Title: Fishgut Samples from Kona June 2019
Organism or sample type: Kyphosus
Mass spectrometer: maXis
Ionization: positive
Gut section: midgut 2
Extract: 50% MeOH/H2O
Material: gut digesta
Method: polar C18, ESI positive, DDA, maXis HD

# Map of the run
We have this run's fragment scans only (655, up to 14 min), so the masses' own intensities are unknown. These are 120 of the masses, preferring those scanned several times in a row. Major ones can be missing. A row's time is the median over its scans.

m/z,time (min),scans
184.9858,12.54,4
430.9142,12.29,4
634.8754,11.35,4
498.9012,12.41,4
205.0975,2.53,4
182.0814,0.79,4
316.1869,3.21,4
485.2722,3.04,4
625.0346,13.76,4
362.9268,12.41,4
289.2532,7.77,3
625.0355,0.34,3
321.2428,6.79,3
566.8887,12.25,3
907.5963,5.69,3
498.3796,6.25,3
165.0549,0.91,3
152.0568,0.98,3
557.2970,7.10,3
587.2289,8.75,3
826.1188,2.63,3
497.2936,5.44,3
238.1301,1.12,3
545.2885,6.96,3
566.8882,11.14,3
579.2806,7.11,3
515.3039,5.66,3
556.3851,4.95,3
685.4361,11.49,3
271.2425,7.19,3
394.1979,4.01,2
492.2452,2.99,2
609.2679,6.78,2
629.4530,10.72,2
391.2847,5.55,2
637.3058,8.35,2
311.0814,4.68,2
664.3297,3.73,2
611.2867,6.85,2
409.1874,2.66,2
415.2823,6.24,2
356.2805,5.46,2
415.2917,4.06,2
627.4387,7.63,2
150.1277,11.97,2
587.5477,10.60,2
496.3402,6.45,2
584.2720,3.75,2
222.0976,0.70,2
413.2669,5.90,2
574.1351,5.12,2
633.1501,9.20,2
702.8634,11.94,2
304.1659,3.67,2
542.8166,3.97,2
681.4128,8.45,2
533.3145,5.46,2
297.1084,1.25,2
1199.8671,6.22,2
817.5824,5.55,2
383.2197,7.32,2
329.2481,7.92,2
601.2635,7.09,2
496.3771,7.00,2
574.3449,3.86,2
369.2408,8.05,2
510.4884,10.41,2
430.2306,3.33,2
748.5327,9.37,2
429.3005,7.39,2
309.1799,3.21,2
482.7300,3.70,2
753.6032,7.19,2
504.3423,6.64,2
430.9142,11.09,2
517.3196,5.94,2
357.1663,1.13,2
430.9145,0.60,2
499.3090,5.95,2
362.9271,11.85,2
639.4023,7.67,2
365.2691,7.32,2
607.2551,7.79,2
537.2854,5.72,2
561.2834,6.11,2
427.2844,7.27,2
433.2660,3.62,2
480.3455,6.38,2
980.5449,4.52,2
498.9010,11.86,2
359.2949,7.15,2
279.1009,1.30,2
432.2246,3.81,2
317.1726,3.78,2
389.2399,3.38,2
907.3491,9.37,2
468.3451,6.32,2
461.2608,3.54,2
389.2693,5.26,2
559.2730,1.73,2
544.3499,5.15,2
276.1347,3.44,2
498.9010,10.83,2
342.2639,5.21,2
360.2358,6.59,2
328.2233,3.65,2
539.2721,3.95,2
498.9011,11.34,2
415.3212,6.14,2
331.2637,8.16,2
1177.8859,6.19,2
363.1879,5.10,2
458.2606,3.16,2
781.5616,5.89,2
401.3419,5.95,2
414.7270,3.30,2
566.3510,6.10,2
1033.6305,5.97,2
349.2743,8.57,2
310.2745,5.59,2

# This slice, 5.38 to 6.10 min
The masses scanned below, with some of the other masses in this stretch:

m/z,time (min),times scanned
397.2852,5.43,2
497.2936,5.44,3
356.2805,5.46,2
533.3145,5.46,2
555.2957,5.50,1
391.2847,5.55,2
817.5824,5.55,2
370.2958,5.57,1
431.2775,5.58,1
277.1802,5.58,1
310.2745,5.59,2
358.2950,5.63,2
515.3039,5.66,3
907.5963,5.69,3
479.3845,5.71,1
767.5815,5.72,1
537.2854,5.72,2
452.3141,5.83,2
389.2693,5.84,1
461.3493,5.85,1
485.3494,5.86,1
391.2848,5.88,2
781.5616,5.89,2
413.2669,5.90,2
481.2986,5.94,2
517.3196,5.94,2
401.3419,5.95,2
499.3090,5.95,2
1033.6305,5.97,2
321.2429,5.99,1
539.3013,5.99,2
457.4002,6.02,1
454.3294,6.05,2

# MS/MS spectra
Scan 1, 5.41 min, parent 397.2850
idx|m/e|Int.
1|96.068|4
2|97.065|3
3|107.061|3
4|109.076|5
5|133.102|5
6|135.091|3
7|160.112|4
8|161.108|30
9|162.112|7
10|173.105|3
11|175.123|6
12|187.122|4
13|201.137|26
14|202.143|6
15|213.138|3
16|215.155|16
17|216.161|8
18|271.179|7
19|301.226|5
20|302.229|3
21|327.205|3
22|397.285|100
Small ions: 161.108 C10H13N2+, 160.112 C11H14N+, 109.076 C6H9N2+, 107.061 C6H7N2+, 97.065 C6H9O+. No confident formula. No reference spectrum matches.

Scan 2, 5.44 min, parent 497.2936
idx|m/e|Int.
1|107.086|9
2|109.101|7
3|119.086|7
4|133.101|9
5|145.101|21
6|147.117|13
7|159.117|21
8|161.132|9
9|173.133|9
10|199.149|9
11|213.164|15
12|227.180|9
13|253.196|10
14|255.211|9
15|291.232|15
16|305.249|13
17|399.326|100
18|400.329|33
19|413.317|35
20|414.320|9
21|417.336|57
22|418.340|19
Level 2: CARP toxin | C27H48O8S | [M+H-2H2O]+ | CC(CCCC(CO)COS(=O)(=O)O)C1CCC2C3C(O)CC4CC(O)CCC4(C)C3CC(O)C12C.
Annotated peaks: 417.336: C27H45O3+; 399.326: C27H43O2+; 291.232: C19H31O2+; 255.211: C19H27+; 253.196: C19H25+; 227.180: C17H23+; 213.164: C16H21+; 199.149: C15H19+; 173.133: C13H17+; 161.132: C12H17+; 159.117: C12H15+; 147.117: C11H15+; 145.101: C11H13+; 133.101: C10H13+; 119.086: C9H11+; 109.101: C8H13+; 107.086: C8H11+

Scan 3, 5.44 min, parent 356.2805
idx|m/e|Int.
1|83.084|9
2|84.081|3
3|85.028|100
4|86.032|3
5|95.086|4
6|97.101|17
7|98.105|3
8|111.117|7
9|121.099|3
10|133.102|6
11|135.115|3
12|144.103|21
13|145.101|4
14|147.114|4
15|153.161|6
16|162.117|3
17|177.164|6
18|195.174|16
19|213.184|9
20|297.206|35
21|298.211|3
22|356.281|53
Lipid: CAR 13:1 (C20H37NO4, [M+H]+).
Annotated peaks: 356.281: precursor; 297.206: C17H29O4+; 195.174: C13H23O+; 177.164: C13H21+; 145.101: C11H13+; 133.102: C10H13+; 111.117: C8H15+; 97.101: C7H13+; 95.086: C7H11+; 85.028: C4H5O2+

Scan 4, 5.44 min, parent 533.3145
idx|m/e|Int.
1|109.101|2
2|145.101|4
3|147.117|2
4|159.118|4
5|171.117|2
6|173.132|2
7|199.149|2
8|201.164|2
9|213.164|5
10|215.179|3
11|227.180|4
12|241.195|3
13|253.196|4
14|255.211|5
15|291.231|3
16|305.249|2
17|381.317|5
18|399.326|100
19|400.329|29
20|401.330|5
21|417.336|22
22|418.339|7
Comes out with scan 2, and together they fit one molecule, C27H48O8S, as [M+H-2H2O]+ there and [M+H]+ here. That would make the ion C27H49O8S+.

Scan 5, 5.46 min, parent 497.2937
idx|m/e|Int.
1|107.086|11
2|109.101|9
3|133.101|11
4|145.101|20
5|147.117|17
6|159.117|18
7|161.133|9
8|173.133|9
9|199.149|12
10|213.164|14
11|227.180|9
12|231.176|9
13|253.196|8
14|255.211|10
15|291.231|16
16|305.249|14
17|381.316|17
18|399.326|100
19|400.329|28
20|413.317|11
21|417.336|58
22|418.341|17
Level 2: CARP toxin | C27H48O8S | [M+H-2H2O]+ | CC(CCCC(CO)COS(=O)(=O)O)C1CCC2C3C(O)CC4CC(O)CCC4(C)C3CC(O)C12C.
Annotated peaks: 417.336: C27H45O3+; 399.326: C27H43O2+; 305.249: C20H33O2+; 291.231: C19H31O2+; 255.211: C19H27+; 253.196: C19H25+; 227.180: C17H23+; 213.164: C16H21+; 173.133: C13H17+; 161.133: C12H17+; 159.117: C12H15+; 147.117: C11H15+; 145.101: C11H13+; 133.101: C10H13+; 109.101: C8H13+; 107.086: C8H11+

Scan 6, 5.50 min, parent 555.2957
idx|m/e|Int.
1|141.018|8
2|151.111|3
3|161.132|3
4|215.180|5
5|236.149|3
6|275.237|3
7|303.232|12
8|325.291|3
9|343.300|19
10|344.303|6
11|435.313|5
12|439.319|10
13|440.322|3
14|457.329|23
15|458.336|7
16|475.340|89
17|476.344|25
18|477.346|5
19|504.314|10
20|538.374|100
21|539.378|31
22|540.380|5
Likely formula C27H48O8S ([M+Na]+, ion C27H48NaO8S+).

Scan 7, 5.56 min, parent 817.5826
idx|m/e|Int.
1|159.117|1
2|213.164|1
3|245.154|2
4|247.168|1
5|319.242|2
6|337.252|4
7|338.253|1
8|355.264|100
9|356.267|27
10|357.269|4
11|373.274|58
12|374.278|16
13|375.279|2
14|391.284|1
Ion formula C48H81O10+; adduct and structure open. (p = 1.00). Likely class: Steroids and steroid derivatives.
Annotated peaks: 373.274: C24H37O3+; 355.264: C24H35O2+; 337.252: C24H33O+

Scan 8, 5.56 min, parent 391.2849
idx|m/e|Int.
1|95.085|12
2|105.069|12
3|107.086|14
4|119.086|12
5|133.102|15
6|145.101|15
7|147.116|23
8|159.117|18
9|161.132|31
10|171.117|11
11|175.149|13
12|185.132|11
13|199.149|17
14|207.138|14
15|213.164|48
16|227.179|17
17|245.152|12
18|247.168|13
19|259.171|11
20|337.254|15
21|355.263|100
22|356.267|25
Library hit: cholic acid; C24H40O5; [M+H-H2O]+; CC(CCC(=O)O)C1CCC2C3C(O)CC4CC(O)CCC4(C)C3CC(O)C12C. The isomer CC(CCC(=O)O)C1CCC2(O)C3C(O)CC4CC(O)CCC4(C)C3CCC12C fits about as well.
Annotated peaks: 355.263: C24H35O2+; 337.254: C24H33O+; 227.179: C17H23+; 213.164: C16H21+; 207.138: C13H19O2+; 199.149: C15H19+; 185.132: C14H17+; 175.149: C13H19+; 171.117: C13H15+; 161.132: C12H17+; 159.117: C12H15+; 147.116: C11H15+; 145.101: C11H13+; 119.086: C9H11+; 107.086: C8H11+; 105.069: C8H9+; 95.085: C7H11+

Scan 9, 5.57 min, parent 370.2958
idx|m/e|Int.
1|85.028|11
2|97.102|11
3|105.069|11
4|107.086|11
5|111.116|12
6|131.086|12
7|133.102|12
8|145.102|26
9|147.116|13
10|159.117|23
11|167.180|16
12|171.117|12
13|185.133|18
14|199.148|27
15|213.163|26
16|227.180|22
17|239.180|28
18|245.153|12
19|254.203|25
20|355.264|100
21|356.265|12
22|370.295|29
Best ion formula, uncertain: C21H40NO4+. (p = 0.80).
Annotated peaks: 370.295: precursor; 254.203: C19H26+•; 239.180: C18H23+; 199.148: C15H19+; 185.133: C14H17+; 171.117: C13H15+; 167.180: C12H23+; 159.117: C12H15+; 147.116: C11H15+; 145.102: C11H13+; 133.102: C10H13+; 131.086: C10H11+; 111.116: C8H15+; 107.086: C8H11+; 105.069: C8H9+; 97.102: C7H13+; 85.028: C4H5O2+

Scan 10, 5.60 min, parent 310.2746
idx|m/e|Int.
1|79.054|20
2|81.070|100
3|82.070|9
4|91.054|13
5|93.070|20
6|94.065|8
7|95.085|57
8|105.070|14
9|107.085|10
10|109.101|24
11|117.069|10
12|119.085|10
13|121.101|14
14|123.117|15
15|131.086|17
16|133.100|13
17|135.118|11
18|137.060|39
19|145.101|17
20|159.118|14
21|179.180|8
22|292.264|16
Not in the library, but it fragments like FA 20:2 offset by +0.9952 = +N -CH. Formula C19H35NO2, [M+H]+. The scaffold is a hypothesis.
Annotated peaks: 292.264: C19H34NO+; 135.118: C10H15+; 133.100: C10H13+; 123.117: C9H15+; 121.101: C9H13+; 119.085: C9H11+; 109.101: C8H13+; 107.085: C8H11+; 105.070: C8H9+; 95.085: C7H11+; 94.065: C6H8N+; 93.070: C7H9+; 91.054: C7H7+; 81.070: C6H9+; 79.054: C6H7+

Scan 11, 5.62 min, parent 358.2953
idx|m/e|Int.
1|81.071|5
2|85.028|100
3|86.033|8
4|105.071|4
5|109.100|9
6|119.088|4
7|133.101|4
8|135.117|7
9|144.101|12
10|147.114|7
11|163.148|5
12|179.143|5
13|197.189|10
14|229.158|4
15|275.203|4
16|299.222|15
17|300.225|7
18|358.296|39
Level 3: CAR 13:0 | C20H39NO4 | [M+H]+. The spectrum gives chain length, not branching or attachment site.
Annotated peaks: 358.296: precursor; 299.222: C17H31O4+; 179.143: C12H19O+; 163.148: C12H19+; 144.101: C7H14NO2+; 135.117: C10H15+; 133.101: C10H13+; 85.028: C4H5O2+

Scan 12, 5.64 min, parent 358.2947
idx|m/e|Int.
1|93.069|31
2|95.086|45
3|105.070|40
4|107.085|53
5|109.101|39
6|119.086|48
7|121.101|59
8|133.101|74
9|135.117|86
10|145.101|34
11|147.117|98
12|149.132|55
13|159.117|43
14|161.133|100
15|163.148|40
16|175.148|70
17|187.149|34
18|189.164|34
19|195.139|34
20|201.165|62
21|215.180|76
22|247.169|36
Ion formula C20H40NO4+; adduct and structure open. A better scan would help confirm this. (p = 0.93).
Annotated peaks: 189.164: C14H21+; 187.149: C14H19+; 175.148: C13H19+; 163.148: C12H19+; 161.133: C12H17+; 159.117: C12H15+; 149.132: C11H17+; 147.117: C11H15+; 145.101: C11H13+; 135.117: C10H15+; 133.101: C10H13+; 121.101: C9H13+; 119.086: C9H11+; 109.101: C8H13+; 107.085: C8H11+; 105.070: C8H9+; 95.086: C7H11+; 93.069: C7H9+

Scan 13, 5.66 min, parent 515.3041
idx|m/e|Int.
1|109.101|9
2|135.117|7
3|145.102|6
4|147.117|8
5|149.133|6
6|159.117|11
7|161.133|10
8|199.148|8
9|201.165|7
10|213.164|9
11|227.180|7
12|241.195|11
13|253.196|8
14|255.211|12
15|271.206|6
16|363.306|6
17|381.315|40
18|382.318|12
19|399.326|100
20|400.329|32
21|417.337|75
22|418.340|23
Ion formula C27H47O7S+; adduct and structure open.

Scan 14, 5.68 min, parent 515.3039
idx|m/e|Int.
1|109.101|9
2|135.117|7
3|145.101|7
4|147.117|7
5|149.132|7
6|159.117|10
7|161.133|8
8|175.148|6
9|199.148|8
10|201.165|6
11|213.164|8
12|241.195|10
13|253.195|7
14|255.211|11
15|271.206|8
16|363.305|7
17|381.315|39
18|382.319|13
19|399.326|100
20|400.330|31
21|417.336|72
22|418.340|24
Likely formula C27H46O7S ([M+H]+, ion C27H47O7S+).

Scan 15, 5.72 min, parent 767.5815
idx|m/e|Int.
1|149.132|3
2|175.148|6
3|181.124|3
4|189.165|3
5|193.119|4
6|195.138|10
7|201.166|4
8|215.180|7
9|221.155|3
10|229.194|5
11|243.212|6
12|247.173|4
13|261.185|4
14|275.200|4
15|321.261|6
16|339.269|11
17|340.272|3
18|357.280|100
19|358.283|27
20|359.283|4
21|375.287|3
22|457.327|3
Likely formula C48H78O7 ([M+H]+, ion C48H79O7+). (p = 0.89). Likely class: Steroids and steroid derivatives.
Candidates for C48H78O7 [M+H]+, with the chance of each: CC(CCC(=O)OC1CCC2(C)C(C1)CC(O)C1C2CCC2(C)C(C(C)CCC(=O)O)CCC12)C1CCC2C3C(O)CC4CC(O)CCC4(C)C3CCC12C, p=0.12; CC(CCC(=O)OC1CCC2(C)C(CCC3C2CC(O)C2(C)C(C(C)CCC(=O)O)CCC32)C1)C1CCC2C3CCC4CC(O)CCC4(C)C3CC(O)C12C, p=0.08; CC(CCC(=O)O)C1CCC2C3C(O)CC4CC(OC(=O)CCC(C)C5CCC6C7CCC8CC(O)CCC8(C)C7CC(O)C56C)CCC4(C)C3CCC12C, p=0.03; CC(CCC(=O)OC1CCC2(C)C(C1)CC(O)C1C2CCC2(C)C(C(C)CCC(=O)O)CCC12)C1CCC2C3CC(O)C4CC(O)CCC4(C)C3CCC12C, p=0.03; CC(CCC(=O)OC1CC2CC(O)CCC2(C)C2CCC3(C)C(C(C)CCC(=O)O)CCC3C12)C1CCC2C3C(O)CC4CC(O)CCC4(C)C3CCC12C, p=0.03; none of these, p=0.71
Annotated peaks: 357.280: C24H37O2+; 339.269: C24H35O+; 261.185: C17H25O2+; 243.212: C18H27+; 215.180: C16H23+; 195.138: C12H19O2+; 175.148: C13H19+

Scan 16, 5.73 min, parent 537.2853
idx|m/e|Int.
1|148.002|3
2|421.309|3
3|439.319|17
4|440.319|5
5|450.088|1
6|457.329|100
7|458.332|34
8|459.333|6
Appears at about the same time as scan 14, and the two masses fit one molecule, C27H46O7S, as [M+H]+ there and [M+Na]+ here. That would make the ion C27H46NaO7S+.
Annotated peaks: 457.329: C27H46NaO4+; 439.319: C27H44NaO3+

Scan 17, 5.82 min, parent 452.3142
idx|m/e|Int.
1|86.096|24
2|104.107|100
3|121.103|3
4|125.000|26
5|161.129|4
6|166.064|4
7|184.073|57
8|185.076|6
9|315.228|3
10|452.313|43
Likely formula C22H46NO6P ([M+H]+, ion C22H47NO6P+). (p = 0.94). Likely class: Glycerophospholipids.
Annotated peaks: 452.313: precursor; 184.073: C5H15NO4P+; 125.000: C2H6O4P+; 104.107: C5H14NO+; 86.096: C5H12N+

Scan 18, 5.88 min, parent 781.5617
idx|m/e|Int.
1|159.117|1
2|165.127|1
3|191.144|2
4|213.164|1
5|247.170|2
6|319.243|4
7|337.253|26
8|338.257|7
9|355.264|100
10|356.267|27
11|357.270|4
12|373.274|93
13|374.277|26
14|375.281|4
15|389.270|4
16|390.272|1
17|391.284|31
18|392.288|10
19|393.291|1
Ion formula C48H77O8+; adduct and structure open. (p = 1.00). Likely class: Steroids and steroid derivatives.
Annotated peaks: 391.284: C24H39O4+; 373.274: C24H37O3+; 355.264: C24H35O2+; 337.253: C24H33O+

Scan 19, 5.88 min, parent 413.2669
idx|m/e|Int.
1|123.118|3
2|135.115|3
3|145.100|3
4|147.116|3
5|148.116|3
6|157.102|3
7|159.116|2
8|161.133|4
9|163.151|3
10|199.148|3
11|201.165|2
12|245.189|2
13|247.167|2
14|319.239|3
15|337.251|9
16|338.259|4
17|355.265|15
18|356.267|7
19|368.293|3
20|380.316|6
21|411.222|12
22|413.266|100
Ion formula C24H38NaO4+; adduct and structure open.

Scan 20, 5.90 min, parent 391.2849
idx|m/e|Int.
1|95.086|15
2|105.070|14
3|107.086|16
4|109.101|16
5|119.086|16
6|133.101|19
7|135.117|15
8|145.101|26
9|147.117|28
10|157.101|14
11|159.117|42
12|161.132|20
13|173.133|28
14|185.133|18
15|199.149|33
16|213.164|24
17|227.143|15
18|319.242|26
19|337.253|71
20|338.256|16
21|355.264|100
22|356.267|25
Ion formula C24H39O4+; adduct and structure open. Possibly formed in the source. (p = 1.00).
Annotated peaks: 355.264: C24H35O2+; 337.253: C24H33O+; 319.242: C24H31+; 213.164: C16H21+; 199.149: C15H19+; 185.133: C14H17+; 173.133: C13H17+; 161.132: C12H17+; 159.117: C12H15+; 157.101: C12H13+; 147.117: C11H15+; 145.101: C11H13+; 135.117: C10H15+; 133.101: C10H13+; 119.086: C9H11+; 109.101: C8H13+; 107.086: C8H11+; 105.070: C8H9+; 95.086: C7H11+

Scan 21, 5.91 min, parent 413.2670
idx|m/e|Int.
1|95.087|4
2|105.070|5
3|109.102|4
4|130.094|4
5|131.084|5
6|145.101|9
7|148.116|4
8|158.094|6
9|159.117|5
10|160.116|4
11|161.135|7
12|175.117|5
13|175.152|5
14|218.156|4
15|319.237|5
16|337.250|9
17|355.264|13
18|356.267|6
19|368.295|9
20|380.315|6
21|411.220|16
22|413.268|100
Likely formula C24H38O4 ([M+Na]+, ion C24H38NaO4+).

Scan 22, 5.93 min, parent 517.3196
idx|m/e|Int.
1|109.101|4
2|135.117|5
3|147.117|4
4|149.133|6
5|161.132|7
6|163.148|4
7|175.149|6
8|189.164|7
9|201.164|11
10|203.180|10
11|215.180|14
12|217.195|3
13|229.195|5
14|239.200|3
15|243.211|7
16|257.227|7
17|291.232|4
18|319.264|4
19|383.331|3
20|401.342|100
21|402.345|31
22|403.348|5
Likely formula C27H48O7S ([M+H]+, ion C27H49O7S+).

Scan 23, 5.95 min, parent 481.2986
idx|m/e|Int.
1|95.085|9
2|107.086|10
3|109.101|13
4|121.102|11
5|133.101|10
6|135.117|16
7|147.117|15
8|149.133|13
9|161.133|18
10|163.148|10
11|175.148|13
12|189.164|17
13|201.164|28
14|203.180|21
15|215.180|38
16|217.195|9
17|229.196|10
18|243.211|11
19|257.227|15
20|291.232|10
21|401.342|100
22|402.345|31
Appears at about the same time as scan 22, and together they fit one molecule, C27H48O7S, as [M+H]+ there and [M+H-2H2O]+ here. The ion is then C27H45O5S+.
Annotated peaks: 401.342: C27H45O2+; 291.232: C19H31O2+; 257.227: C19H29+; 243.211: C18H27+; 229.196: C17H25+; 217.195: C16H25+; 215.180: C16H23+; 203.180: C15H23+; 201.164: C15H21+; 189.164: C14H21+; 175.148: C13H19+; 163.148: C12H19+; 161.133: C12H17+; 149.133: C11H17+; 147.117: C11H15+; 135.117: C10H15+; 133.101: C10H13+; 121.102: C9H13+; 109.101: C8H13+; 107.086: C8H11+; 95.085: C7H11+

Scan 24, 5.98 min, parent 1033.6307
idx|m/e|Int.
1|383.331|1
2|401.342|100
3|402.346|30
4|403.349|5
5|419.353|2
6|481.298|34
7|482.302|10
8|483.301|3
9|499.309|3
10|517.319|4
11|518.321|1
Elutes with scan 22, and together they fit one molecule, C27H48O7S, as [M+H]+ there and [2M+H]+ here. So this ion is probably C54H97O14S2+.
Annotated peaks: 481.298: C27H45O5S+; 401.342: C27H45O2+

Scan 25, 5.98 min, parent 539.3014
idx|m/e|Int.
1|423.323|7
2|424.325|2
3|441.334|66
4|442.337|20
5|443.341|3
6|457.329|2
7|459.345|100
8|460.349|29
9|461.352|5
Appears at about the same time as scan 22, and the two masses fit one molecule, C27H48O7S, as [M+H]+ there and [M+Na]+ here. That would make the ion C27H48NaO7S+.
Annotated peaks: 459.345: C27H48NaO4+; 441.334: C27H46NaO3+

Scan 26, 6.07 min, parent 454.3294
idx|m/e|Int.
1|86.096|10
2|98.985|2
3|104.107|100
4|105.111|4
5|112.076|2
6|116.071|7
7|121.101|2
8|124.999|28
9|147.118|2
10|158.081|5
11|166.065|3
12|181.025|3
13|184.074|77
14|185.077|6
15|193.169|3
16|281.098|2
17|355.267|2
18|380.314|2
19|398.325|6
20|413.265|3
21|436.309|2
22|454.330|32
Probably LPC O-14:0, C22H48NO6P, as [M+H]+. (p = 0.79).
Annotated peaks: 454.330: precursor; 184.074: C5H15NO4P+; 158.081: C7H12NO3+; 124.999: C2H6O4P+; 116.071: C5H10NO2+; 104.107: C5H14NO+; 86.096: C5H12N+

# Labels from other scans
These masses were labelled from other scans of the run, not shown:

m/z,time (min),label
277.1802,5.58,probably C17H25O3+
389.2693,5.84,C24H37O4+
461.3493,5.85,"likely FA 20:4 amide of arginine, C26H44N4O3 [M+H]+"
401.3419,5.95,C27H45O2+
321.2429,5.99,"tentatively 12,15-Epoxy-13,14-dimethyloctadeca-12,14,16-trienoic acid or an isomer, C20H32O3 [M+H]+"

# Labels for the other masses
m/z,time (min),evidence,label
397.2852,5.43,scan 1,unassigned
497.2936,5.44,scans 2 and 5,"putatively CARP toxin, C27H48O8S [M+H-2H2O]+"
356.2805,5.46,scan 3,"CAR 13:1, C20H37NO4 [M+H]+"
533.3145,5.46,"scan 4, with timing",probably [M+H]+ of the molecule that gives 497.2936 (putatively CARP toxin)
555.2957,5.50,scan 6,probably C27H48O8S [M+Na]+
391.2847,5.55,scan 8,"putatively cholic acid or an isomer, C24H40O5 [M+H-H2O]+"
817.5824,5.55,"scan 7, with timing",probably [2M+H]+ of the molecule that gives 391.2847 (putatively cholic acid or an isomer)
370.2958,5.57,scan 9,tentatively C21H40NO4+
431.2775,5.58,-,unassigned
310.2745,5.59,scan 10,probably C19H35NO2 [M+H]+
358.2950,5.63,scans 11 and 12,"CAR 13:0, C20H39NO4 [M+H]+"
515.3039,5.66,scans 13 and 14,probably C27H46O7S [M+H]+
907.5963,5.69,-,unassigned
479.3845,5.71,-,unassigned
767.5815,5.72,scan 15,probably C48H78O7 [M+H]+
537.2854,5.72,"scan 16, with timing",probably [M+Na]+ of the molecule that gives 515.3039 (C27H46O7S)
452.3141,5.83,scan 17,probably C22H46NO6P [M+H]+
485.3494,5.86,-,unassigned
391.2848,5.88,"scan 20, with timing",probably [M+H]+ of the molecule that gives 413.2669 (C24H38O4)
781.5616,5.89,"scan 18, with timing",probably [2M+H]+ of the molecule that gives 413.2669 (C24H38O4)
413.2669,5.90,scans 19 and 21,probably C24H38O4 [M+Na]+
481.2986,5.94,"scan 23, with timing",probably [M+H-2H2O]+ of the molecule that gives 517.3196 (C27H48O7S)
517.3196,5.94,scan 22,probably C27H48O7S [M+H]+
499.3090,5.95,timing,probably [M+H-H2O]+ of the molecule that gives 517.3196 (C27H48O7S)
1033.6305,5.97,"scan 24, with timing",probably [2M+H]+ of the molecule that gives 517.3196 (C27H48O7S)
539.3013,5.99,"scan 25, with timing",probably [M+Na]+ of the molecule that gives 517.3196 (C27H48O7S)
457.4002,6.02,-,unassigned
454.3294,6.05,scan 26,"likely LPC O-14:0, C22H48NO6P [M+H]+"

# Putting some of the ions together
- At 5.44 min, 2 masses probably come from one molecule, putatively CARP toxin (C27H48O8S): 497.2936 [M+H-2H2O]+ and 533.3145 [M+H]+.
- At 5.55 min, 2 masses probably come from one molecule, putatively cholic acid or an isomer (C24H40O5): 391.2847 [M+H-H2O]+ and 817.5824 [2M+H]+.
- At 5.66 min, 2 masses probably come from one molecule, C27H46O7S: 515.3039 [M+H]+ and 537.2854 [M+Na]+.
- At 5.90 min, 3 masses probably come from one molecule, C24H38O4: 413.2669 [M+Na]+, 391.2848 [M+H]+ and 781.5616 [2M+H]+.
- At 5.94 min, 5 masses probably come from one molecule, C27H48O7S: 517.3196 [M+H]+, 539.3013 [M+Na]+, 499.3090 [M+H-H2O]+, 481.2986 [M+H-2H2O]+ and 1033.6305 [2M+H]+.